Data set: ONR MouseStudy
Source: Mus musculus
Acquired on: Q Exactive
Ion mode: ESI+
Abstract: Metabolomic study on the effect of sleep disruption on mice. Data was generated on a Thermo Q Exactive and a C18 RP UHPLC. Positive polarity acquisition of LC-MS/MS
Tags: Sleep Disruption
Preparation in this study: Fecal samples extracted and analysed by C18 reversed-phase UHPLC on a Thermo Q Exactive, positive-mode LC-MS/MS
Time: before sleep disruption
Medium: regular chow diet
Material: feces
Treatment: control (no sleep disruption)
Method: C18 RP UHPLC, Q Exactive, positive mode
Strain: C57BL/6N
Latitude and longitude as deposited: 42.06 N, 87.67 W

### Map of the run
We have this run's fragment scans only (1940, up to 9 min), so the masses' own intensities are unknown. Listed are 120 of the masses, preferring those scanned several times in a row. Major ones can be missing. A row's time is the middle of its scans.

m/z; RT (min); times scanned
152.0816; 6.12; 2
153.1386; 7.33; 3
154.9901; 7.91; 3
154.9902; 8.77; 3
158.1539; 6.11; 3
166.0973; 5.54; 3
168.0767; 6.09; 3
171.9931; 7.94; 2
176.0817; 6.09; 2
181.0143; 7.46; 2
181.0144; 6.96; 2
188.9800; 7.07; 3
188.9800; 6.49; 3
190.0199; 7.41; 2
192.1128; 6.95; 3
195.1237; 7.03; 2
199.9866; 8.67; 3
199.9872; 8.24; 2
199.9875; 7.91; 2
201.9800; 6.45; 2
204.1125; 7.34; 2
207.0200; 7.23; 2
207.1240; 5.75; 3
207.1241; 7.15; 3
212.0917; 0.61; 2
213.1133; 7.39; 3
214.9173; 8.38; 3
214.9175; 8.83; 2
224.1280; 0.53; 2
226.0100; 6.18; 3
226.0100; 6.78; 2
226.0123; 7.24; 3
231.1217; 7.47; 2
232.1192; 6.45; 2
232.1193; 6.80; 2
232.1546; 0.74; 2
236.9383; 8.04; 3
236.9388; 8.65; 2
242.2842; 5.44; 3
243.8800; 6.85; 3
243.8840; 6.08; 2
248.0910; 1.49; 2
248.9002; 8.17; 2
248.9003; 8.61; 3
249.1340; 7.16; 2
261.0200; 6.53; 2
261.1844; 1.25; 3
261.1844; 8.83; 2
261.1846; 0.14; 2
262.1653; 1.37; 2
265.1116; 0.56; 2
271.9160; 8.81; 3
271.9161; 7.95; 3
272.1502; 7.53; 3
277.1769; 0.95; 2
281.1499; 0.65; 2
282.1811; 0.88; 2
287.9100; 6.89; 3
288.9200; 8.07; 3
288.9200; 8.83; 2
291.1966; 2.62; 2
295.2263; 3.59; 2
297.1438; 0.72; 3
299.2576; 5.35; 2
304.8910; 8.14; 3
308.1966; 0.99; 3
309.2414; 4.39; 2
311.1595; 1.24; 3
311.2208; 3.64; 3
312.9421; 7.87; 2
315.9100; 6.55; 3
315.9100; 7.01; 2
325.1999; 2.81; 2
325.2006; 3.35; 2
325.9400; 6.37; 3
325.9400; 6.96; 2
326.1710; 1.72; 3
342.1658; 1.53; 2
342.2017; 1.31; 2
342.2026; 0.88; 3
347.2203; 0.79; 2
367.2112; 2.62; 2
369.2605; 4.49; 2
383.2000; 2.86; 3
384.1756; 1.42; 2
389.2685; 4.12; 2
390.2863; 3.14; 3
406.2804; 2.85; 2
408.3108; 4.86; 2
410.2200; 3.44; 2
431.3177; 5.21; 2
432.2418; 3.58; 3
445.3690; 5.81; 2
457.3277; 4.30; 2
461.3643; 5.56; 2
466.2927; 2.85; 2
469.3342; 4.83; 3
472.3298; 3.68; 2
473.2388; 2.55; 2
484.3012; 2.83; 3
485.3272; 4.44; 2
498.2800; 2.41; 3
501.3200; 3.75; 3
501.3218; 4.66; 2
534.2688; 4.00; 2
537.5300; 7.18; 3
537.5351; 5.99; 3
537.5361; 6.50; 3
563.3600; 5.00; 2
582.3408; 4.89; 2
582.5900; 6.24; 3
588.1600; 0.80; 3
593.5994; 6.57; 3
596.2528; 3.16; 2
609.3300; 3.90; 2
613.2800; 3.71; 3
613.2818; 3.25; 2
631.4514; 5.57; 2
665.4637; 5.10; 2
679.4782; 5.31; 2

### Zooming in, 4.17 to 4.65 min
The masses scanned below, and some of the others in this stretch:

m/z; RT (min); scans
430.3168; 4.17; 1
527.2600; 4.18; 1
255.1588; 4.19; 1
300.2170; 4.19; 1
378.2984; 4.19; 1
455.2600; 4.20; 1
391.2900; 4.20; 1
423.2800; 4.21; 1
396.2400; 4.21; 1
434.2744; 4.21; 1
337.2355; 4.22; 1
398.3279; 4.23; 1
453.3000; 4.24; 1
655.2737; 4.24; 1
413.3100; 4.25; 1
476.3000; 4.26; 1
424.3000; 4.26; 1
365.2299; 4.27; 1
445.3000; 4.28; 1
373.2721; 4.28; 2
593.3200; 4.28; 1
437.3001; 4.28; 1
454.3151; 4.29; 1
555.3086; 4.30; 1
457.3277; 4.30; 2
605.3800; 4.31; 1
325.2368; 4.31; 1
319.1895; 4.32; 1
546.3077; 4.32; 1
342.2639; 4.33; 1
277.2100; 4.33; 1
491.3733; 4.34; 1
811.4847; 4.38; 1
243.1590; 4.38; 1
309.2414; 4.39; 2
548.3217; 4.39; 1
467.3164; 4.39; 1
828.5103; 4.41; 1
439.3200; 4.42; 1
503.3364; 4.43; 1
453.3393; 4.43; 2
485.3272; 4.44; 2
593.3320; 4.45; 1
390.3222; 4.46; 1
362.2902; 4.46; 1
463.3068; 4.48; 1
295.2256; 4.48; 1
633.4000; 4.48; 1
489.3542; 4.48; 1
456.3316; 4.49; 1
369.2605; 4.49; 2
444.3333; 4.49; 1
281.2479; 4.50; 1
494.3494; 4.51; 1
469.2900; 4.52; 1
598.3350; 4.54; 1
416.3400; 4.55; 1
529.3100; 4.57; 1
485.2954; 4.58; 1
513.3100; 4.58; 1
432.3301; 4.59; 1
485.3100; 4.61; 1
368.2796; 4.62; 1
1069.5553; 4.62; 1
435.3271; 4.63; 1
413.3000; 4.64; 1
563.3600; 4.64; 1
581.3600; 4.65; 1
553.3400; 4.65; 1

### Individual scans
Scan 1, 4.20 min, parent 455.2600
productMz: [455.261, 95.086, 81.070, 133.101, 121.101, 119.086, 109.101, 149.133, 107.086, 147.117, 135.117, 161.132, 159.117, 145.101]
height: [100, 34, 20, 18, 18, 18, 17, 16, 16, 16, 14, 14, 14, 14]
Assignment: Composition C24H39O8+; not identified further. Estimated probability 0.93.
Fragment ions:
m/z 81.070 C6H9+
m/z 95.086 C7H11+
m/z 107.086 C8H11+
m/z 109.101 C8H13+
m/z 119.086 C9H11+
m/z 135.117 C10H15+
m/z 145.101 C11H13+
m/z 147.117 C11H15+
m/z 149.133 C11H17+
m/z 159.117 C12H15+
m/z 161.132 C12H17+
m/z 455.261 C24H39O8+ precursor

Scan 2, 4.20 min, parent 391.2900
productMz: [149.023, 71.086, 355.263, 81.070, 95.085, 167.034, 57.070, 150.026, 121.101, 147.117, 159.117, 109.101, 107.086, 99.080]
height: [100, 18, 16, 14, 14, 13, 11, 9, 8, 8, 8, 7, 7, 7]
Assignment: Low-mass fragments fit 159.117 C12H15+, 147.117 C11H15+, 109.101 C8H13+, 107.086 C8H11+, 95.085 C7H11+, 81.070 C6H9+, 71.086 C5H11+, 57.070 C4H9+.

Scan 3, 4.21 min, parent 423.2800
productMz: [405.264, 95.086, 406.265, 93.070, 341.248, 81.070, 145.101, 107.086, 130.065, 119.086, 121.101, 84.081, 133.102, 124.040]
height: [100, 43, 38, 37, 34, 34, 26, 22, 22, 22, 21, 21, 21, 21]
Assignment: Low-mass fragments fit 145.101 C11H13+, 130.065 C9H8N+, 119.086 C9H11+, 107.086 C8H11+, 95.086 C7H11+, 93.070 C7H9+, 84.081 C5H10N+, 81.070 C6H9+. Often a marker: 130.065 (indole methylene), 84.081 (lysine or pipecolate immonium); isomers are possible.

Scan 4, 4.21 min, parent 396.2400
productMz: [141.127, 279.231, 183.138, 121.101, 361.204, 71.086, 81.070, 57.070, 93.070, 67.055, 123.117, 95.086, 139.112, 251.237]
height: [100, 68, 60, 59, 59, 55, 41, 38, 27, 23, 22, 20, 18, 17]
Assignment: Tentative composition C18H38NO6S+. This ion alone may not settle the call. Estimated probability 0.74.
Fragment ions:
m/z 57.070 C4H9+
m/z 67.055 C5H7+
m/z 71.086 C5H11+
m/z 81.070 C6H9+
m/z 93.070 C7H9+
m/z 95.086 C7H11+
m/z 123.117 C9H15+
m/z 139.112 C9H15O+
m/z 141.127 C9H17O+
m/z 183.138 C11H19O2+
m/z 251.237 C17H31O+
m/z 361.204 C18H33O5S+ (H2O + NH3 lost)

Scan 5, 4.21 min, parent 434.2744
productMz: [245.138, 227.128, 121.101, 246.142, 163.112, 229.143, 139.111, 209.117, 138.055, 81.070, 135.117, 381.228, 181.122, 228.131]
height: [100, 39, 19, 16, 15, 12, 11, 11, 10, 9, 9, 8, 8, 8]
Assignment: Ion C21H40NO8+, likely [M+NH4]+ of C21H36O8; structure open. Estimated probability 0.91.
Fragment ions:
m/z 81.070 C6H9+
m/z 135.117 C10H15+
m/z 139.111 C9H15O+
m/z 163.112 C11H15O+
m/z 181.122 C11H17O2+
m/z 209.117 C12H17O3+
m/z 227.128 C12H19O4+
m/z 229.143 C12H21O4+
m/z 245.138 C12H21O5+
m/z 381.228 C21H33O6+ (2 H2O + NH3 lost)

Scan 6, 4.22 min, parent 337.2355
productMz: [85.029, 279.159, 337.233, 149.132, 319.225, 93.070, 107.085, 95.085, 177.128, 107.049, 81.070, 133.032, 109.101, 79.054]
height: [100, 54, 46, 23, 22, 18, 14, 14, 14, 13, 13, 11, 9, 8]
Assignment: Ion C18H34NaO4+, likely [M+Na]+ of C18H34O4; structure open. A better scan would help confirm this. Estimated probability 0.89.
Fragment ions:
m/z 79.054 C6H7+
m/z 81.070 C6H9+
m/z 85.029 C4H5O2+
m/z 93.070 C7H9+
m/z 95.085 C7H11+
m/z 107.049 C7H7O+
m/z 107.085 C8H11+
m/z 109.101 C8H13+
m/z 149.132 C11H17+
m/z 177.128 C12H17O+
m/z 279.159 C14H24NaO4+ (C4H10 lost)
m/z 319.225 C18H32NaO3+ (H2O lost)
m/z 337.233 C18H34NaO4+ precursor

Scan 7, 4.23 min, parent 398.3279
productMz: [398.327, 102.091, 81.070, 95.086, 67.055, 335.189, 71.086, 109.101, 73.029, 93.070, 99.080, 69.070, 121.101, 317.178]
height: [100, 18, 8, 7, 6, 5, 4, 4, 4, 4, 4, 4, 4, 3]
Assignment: Composition C23H44NO4+; not identified further. Estimated probability 0.97.
Fragment ions:
m/z 67.055 C5H7+
m/z 69.070 C5H9+
m/z 71.086 C5H11+
m/z 73.029 C3H5O2+
m/z 81.070 C6H9+
m/z 93.070 C7H9+
m/z 95.086 C7H11+
m/z 99.080 C6H11O+
m/z 102.091 C5H12NO+
m/z 109.101 C8H13+
m/z 398.327 C23H44NO4+ precursor

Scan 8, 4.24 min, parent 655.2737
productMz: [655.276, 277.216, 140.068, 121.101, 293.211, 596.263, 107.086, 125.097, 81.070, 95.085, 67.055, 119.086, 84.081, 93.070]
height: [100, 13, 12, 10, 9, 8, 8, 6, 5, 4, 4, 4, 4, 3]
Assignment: Low-mass fragments fit 125.097 C8H13O+, 119.086 C9H11+, 107.086 C8H11+, 95.085 C7H11+, 93.070 C7H9+, 84.081 C5H10N+, 81.070 C6H9+, 67.055 C5H7+. Often a marker: 84.081 (lysine or pipecolate immonium); isomers are possible.

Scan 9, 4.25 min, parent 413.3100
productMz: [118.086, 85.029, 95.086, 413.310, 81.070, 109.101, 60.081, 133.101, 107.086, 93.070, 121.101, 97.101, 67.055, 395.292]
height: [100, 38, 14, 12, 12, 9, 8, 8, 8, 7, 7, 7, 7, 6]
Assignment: Low-mass fragments fit 118.086 C5H12NO2+, 109.101 C8H13+, 107.086 C8H11+, 97.101 C7H13+, 95.086 C7H11+, 93.070 C7H9+, 85.029 C4H5O2+, 81.070 C6H9+, 67.055 C5H7+, 60.081 C3H10N+. Often a marker: 85.029 (the acylcarnitine marker); isomers are possible.

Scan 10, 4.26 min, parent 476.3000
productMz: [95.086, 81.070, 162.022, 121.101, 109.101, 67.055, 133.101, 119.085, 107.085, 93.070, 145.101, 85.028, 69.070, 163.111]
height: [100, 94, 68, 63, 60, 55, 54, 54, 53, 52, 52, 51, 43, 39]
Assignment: Composition C27H42NO6+; not identified further. Estimated probability 0.94.
Fragment ions:
m/z 67.055 C5H7+
m/z 69.070 C5H9+
m/z 81.070 C6H9+
m/z 85.028 C4H5O2+
m/z 93.070 C7H9+
m/z 95.086 C7H11+
m/z 107.085 C8H11+
m/z 109.101 C8H13+
m/z 119.085 C9H11+
m/z 145.101 C11H13+
m/z 163.111 C11H15O+

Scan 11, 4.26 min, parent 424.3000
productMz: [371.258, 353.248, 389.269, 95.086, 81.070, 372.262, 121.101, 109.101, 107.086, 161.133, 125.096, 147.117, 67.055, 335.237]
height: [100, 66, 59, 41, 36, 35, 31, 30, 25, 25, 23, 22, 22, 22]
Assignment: Low-mass fragments fit 161.133 C12H17+, 147.117 C11H15+, 109.101 C8H13+, 107.086 C8H11+, 95.086 C7H11+, 81.070 C6H9+, 67.055 C5H7+.

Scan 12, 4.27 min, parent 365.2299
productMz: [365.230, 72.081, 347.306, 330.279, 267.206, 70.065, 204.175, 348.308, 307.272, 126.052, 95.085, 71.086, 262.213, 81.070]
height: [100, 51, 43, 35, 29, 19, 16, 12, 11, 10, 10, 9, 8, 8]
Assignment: Low-mass fragments fit 95.085 C7H11+, 81.070 C6H9+, 72.081 C4H10N+, 71.086 C5H11+, 70.065 C4H8N+. Often a marker: 70.065 (proline immonium); isomers are possible.

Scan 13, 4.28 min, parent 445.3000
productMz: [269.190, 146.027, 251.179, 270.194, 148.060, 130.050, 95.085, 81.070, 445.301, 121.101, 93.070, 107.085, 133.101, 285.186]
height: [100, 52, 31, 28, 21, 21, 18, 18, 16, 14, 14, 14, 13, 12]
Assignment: Tentative composition C21H41N4O6+. This spectrum alone may not be enough to confirm it. Estimated probability 0.61.
Fragment ions:
m/z 81.070 C6H9+
m/z 93.070 C7H9+
m/z 95.085 C7H11+
m/z 107.085 C8H11+
m/z 130.050 C5H8NO3+
m/z 148.060 C5H10NO4+
m/z 251.179 C19H23+
m/z 269.190 C19H25O+
m/z 285.186 C19H25O2+
m/z 445.301 C21H41N4O6+ precursor

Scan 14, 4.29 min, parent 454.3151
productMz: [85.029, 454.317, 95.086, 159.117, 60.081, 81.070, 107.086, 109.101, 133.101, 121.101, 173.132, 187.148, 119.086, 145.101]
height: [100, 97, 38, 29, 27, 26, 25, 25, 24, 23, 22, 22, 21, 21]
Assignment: acylcarnitine; CAR 18:3;O2; C25H43NO6; [M+H]+.
Fragment ions:
m/z 60.081 C3H10N+
m/z 81.070 C6H9+
m/z 85.029 C4H5O2+
m/z 95.086 C7H11+
m/z 107.086 C8H11+
m/z 109.101 C8H13+
m/z 119.086 C9H11+
m/z 145.101 C11H13+
m/z 159.117 C12H15+
m/z 173.132 C13H17+
m/z 187.148 C14H19+
m/z 454.317 C25H44NO6+ precursor

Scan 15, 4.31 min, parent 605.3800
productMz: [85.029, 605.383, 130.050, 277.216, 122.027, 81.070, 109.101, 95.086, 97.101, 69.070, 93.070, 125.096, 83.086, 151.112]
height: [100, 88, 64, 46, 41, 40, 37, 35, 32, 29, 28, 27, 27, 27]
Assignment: Low-mass fragments fit 130.050 C5H8NO3+, 109.101 C8H13+, 97.101 C7H13+, 95.086 C7H11+, 93.070 C7H9+, 85.029 C4H5O2+, 83.086 C6H11+, 81.070 C6H9+, 69.070 C5H9+. Formula candidates: C33H53N2O8+ 0.12.

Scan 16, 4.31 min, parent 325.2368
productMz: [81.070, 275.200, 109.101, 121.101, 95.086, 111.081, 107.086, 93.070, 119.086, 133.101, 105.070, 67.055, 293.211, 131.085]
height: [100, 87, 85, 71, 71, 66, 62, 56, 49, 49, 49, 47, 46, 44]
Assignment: Ion C19H33O4+, likely [M+H]+ of C19H32O4; structure open. Estimated probability 0.82.
Fragment ions:
m/z 67.055 C5H7+
m/z 81.070 C6H9+
m/z 93.070 C7H9+
m/z 95.086 C7H11+
m/z 105.070 C8H9+
m/z 107.086 C8H11+
m/z 109.101 C8H13+
m/z 111.081 C7H11O+
m/z 119.086 C9H11+
m/z 131.085 C10H11+
m/z 275.200 C18H27O2+
m/z 293.211 C18H29O3+ (CH4O lost)

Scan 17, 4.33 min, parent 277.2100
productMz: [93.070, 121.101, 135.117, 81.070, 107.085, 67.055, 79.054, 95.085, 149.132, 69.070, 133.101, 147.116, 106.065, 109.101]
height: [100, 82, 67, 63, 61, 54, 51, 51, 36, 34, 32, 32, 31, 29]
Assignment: Low-mass fragments fit 69.070 C5H9+, 67.055 C5H7+. Formula candidates: C13H29N2O4+ 0.09.

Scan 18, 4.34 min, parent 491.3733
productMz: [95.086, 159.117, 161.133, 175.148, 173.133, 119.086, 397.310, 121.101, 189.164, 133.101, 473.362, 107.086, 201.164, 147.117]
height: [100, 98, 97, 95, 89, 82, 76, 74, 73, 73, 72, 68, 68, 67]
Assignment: Level 3: related to the [M+H]+ ion of Protopanaxatriol, CC(C)=CCCC(C)(O)C1CCC2(C)C1C(O)CC1C3(C)CCC(O)C(C)(C)C3C(O)CC12C, with +O -H2 (+13.9793 Da). Likely C30H50O5, observed as [M+H]+. Treat the relationship as a lead only.
Fragment ions:
m/z 95.086 C7H11+
m/z 107.086 C8H11+
m/z 119.086 C9H11+
m/z 147.117 C11H15+
m/z 159.117 C12H15+
m/z 161.133 C12H17+
m/z 173.133 C13H17+
m/z 175.148 C13H19+
m/z 189.164 C14H21+
m/z 473.362 C30H49O4+ (H2O lost)

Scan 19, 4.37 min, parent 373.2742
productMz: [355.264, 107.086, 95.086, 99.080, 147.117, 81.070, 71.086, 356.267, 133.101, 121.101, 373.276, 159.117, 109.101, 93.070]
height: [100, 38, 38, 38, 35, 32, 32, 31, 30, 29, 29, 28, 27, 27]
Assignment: Composition C24H37O3+; not identified further. Estimated probability 0.99. Likely class: Steroids and steroid derivatives.
Fragment ions:
m/z 71.086 C5H11+
m/z 81.070 C6H9+
m/z 93.070 C7H9+
m/z 95.086 C7H11+
m/z 99.080 C6H11O+
m/z 107.086 C8H11+
m/z 109.101 C8H13+
m/z 147.117 C11H15+
m/z 159.117 C12H15+
m/z 355.264 C24H35O2+ (H2O lost)
m/z 373.276 C24H37O3+ precursor

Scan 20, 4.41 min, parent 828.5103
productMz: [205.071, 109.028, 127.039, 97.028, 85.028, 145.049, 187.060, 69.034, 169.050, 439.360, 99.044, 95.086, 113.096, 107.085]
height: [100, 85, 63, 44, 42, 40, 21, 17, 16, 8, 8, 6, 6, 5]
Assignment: Ion C43H74NO14+, likely [M+NH4]+ of C43H70O14; structure open. Estimated probability 0.96. Likely class: Prenol lipids.
Fragment ions:
m/z 69.034 C4H5O+
m/z 85.028 C4H5O2+
m/z 95.086 C7H11+
m/z 97.028 C5H5O2+
m/z 99.044 C5H7O2+
m/z 107.085 C8H11+
m/z 109.028 C6H5O2+
m/z 113.096 C7H13O+
m/z 127.039 C6H7O3+
m/z 145.049 C6H9O4+
m/z 169.050 C8H9O4+
m/z 187.060 C8H11O5+
m/z 205.071 C8H13O6+
m/z 439.360 C30H47O2+

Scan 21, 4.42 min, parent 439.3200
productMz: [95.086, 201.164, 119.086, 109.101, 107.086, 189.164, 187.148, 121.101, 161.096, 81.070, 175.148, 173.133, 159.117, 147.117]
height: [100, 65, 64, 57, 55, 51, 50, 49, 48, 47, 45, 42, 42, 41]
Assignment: Level 3: related to the [M+H]+ ion of a known compound, CC(=CCCC(C)C1CCC2(C)C3=CCC4C(C)(C)C(=O)CCC4(C)C3CCC12C)C(=O)O, with -CH4 (-16.0313 Da). That gives C29H42O3 ([M+H]+). The formula is firmer than the structure.
Fragment ions:
m/z 81.070 C6H9+
m/z 95.086 C7H11+
m/z 107.086 C8H11+
m/z 109.101 C8H13+
m/z 119.086 C9H11+
m/z 147.117 C11H15+
m/z 159.117 C12H15+
m/z 161.096 C11H13O+
m/z 173.133 C13H17+
m/z 175.148 C13H19+
m/z 187.148 C14H19+
m/z 189.164 C14H21+
m/z 201.164 C15H21+

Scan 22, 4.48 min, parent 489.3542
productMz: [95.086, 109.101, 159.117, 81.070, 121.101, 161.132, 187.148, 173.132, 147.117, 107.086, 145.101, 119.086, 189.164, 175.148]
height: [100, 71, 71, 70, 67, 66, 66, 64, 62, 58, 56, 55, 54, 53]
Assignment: Tentative composition C30H49O5+. Estimated probability 0.58.
Fragment ions:
m/z 81.070 C6H9+
m/z 95.086 C7H11+
m/z 107.086 C8H11+
m/z 109.101 C8H13+
m/z 119.086 C9H11+
m/z 145.101 C11H13+
m/z 147.117 C11H15+
m/z 159.117 C12H15+
m/z 161.132 C12H17+
m/z 173.132 C13H17+
m/z 175.148 C13H19+
m/z 187.148 C14H19+
m/z 189.164 C14H21+

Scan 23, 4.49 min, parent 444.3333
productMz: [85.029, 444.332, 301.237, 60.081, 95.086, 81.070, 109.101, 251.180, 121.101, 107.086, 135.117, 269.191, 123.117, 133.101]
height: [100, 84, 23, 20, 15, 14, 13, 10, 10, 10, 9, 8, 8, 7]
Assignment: [M+H]+ of CAR 17:1;O2, C24H45NO6 (rule-based lipid annotation).
Fragment ions:
m/z 60.081 C3H10N+
m/z 81.070 C6H9+
m/z 85.029 C4H5O2+
m/z 95.086 C7H11+
m/z 107.086 C8H11+
m/z 109.101 C8H13+
m/z 123.117 C9H15+
m/z 135.117 C10H15+
m/z 301.237 C17H33O4+
m/z 444.332 C24H46NO6+ precursor

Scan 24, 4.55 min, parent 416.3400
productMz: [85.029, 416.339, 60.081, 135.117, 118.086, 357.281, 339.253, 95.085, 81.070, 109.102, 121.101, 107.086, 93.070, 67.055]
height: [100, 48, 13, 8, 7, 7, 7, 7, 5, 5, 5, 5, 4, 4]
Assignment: Ion C23H46NO5+, likely [M+H]+ of C23H45NO5; structure open. Estimated probability 0.96. Likely class: Fatty Acyls.
Fragment ions:
m/z 60.081 C3H10N+
m/z 81.070 C6H9+
m/z 85.029 C4H5O2+
m/z 95.085 C7H11+
m/z 107.086 C8H11+
m/z 109.102 C8H13+
m/z 118.086 C5H12NO2+
m/z 135.117 C10H15+
m/z 339.253 C20H35O4+
m/z 416.339 C23H46NO5+ precursor

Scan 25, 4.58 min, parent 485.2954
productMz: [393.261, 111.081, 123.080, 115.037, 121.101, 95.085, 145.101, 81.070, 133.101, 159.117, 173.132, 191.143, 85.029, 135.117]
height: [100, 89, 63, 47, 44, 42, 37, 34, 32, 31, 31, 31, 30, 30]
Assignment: Low-mass fragments fit 173.132 C13H17+, 159.117 C12H15+, 145.101 C11H13+, 135.117 C10H15+, 95.085 C7H11+, 85.029 C4H5O2+, 81.070 C6H9+.

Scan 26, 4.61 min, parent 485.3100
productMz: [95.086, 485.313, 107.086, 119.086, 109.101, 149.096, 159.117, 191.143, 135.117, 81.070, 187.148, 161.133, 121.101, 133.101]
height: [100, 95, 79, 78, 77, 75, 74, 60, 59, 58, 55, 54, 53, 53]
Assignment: Tentative composition C26H45O8+. This spectrum alone may not be enough to confirm it. Estimated probability 0.58.
Fragment ions:
m/z 81.070 C6H9+
m/z 95.086 C7H11+
m/z 107.086 C8H11+
m/z 109.101 C8H13+
m/z 119.086 C9H11+
m/z 135.117 C10H15+
m/z 149.096 C10H13O+
m/z 159.117 C12H15+
m/z 161.133 C12H17+
m/z 187.148 C14H19+
m/z 191.143 C13H19O+
m/z 485.313 C26H45O8+ precursor

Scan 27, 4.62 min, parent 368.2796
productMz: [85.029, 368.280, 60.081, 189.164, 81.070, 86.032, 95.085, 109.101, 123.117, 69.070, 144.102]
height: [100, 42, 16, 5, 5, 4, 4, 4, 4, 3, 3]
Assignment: Fragments are those of a acylcarnitine. Mass fits CAR 14:2, C21H37NO4, as [M+H]+.
Fragment ions:
m/z 60.081 C3H10N+
m/z 81.070 C6H9+
m/z 85.029 C4H5O2+
m/z 189.164 C14H21+
m/z 368.280 C21H38NO4+ precursor

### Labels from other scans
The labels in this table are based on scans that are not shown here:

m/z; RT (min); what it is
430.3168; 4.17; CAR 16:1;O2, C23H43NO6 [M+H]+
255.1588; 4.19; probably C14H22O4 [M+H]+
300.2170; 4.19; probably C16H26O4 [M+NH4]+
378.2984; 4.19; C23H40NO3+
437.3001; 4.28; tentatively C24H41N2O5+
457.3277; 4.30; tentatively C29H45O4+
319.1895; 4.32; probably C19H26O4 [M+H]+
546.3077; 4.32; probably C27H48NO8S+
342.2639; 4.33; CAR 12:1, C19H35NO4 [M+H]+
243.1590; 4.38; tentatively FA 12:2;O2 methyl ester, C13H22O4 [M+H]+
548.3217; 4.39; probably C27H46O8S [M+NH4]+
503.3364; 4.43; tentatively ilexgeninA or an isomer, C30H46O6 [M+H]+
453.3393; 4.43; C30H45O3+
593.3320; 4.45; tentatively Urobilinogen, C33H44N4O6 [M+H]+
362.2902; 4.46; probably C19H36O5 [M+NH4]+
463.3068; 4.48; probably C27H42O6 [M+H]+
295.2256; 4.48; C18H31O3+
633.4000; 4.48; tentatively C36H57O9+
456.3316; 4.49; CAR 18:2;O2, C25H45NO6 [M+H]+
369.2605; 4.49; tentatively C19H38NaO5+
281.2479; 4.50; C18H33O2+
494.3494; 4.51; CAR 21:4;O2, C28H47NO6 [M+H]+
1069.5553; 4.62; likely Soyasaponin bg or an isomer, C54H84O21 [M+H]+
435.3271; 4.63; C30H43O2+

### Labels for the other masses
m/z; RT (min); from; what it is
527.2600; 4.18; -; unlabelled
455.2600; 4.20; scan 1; C24H39O8+
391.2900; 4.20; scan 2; unlabelled
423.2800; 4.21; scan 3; unlabelled
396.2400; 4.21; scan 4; tentatively C18H38NO6S+
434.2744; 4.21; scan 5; probably C21H36O8 [M+NH4]+
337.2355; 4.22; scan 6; probably C18H34O4 [M+Na]+
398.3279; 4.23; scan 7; C23H44NO4+
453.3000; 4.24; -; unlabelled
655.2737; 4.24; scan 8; unlabelled
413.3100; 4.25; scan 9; unlabelled
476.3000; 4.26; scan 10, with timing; C27H42NO6+, though it may just be [M+Na]+ of the molecule that gives 454.3151 (CAR 18:3;O2)
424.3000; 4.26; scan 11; unlabelled
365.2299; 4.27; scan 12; unlabelled
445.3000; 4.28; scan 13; tentatively C21H41N4O6+
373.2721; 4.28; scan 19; C24H37O3+
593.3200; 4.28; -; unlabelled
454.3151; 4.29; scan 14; CAR 18:3;O2, C25H43NO6 [M+H]+
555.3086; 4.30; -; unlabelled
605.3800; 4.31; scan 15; unlabelled
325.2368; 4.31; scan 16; probably C19H32O4 [M+H]+
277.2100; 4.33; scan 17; unlabelled
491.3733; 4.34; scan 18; probably C30H50O5 [M+H]+
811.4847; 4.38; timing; probably [M+H]+ of the molecule that gives 828.5103 (C43H70O14)
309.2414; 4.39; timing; probably [M+H-2H2O]+ of the molecule that gives 362.2902 (C19H36O5)
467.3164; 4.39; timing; probably [M+H-2H2O]+ of the molecule that gives 503.3364 (tentatively ilexgeninA or an isomer)
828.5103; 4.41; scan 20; probably C43H70O14 [M+NH4]+
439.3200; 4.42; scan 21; probably C29H42O3 [M+H]+
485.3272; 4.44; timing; probably [M+H-H2O]+ of the molecule that gives 503.3364 (tentatively ilexgeninA or an isomer)
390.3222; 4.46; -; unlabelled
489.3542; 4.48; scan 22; tentatively C30H49O5+
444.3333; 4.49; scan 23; CAR 17:1;O2, C24H45NO6 [M+H]+
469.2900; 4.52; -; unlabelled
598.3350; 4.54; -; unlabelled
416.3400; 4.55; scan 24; probably C23H45NO5 [M+H]+
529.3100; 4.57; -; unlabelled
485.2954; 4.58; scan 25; unlabelled
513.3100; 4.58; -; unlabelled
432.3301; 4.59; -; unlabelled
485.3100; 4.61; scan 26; tentatively C26H45O8+
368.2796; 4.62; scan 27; CAR 14:2, C21H37NO4 [M+H]+
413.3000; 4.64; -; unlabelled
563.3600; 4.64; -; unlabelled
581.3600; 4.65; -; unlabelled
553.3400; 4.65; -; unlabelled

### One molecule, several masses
- At 4.41 min, 2 masses probably come from one molecule, C43H70O14: 828.5103 [M+NH4]+ and 811.4847 [M+H]+.
- At 4.43 min, 3 masses probably come from one molecule, tentatively ilexgeninA or an isomer (C30H46O6): 503.3364 [M+H]+, 485.3272 [M+H-H2O]+ and 467.3164 [M+H-2H2O]+.
- At 4.46 min, 2 masses probably come from one molecule, C19H36O5: 362.2902 [M+NH4]+ and 309.2414 [M+H-2H2O]+.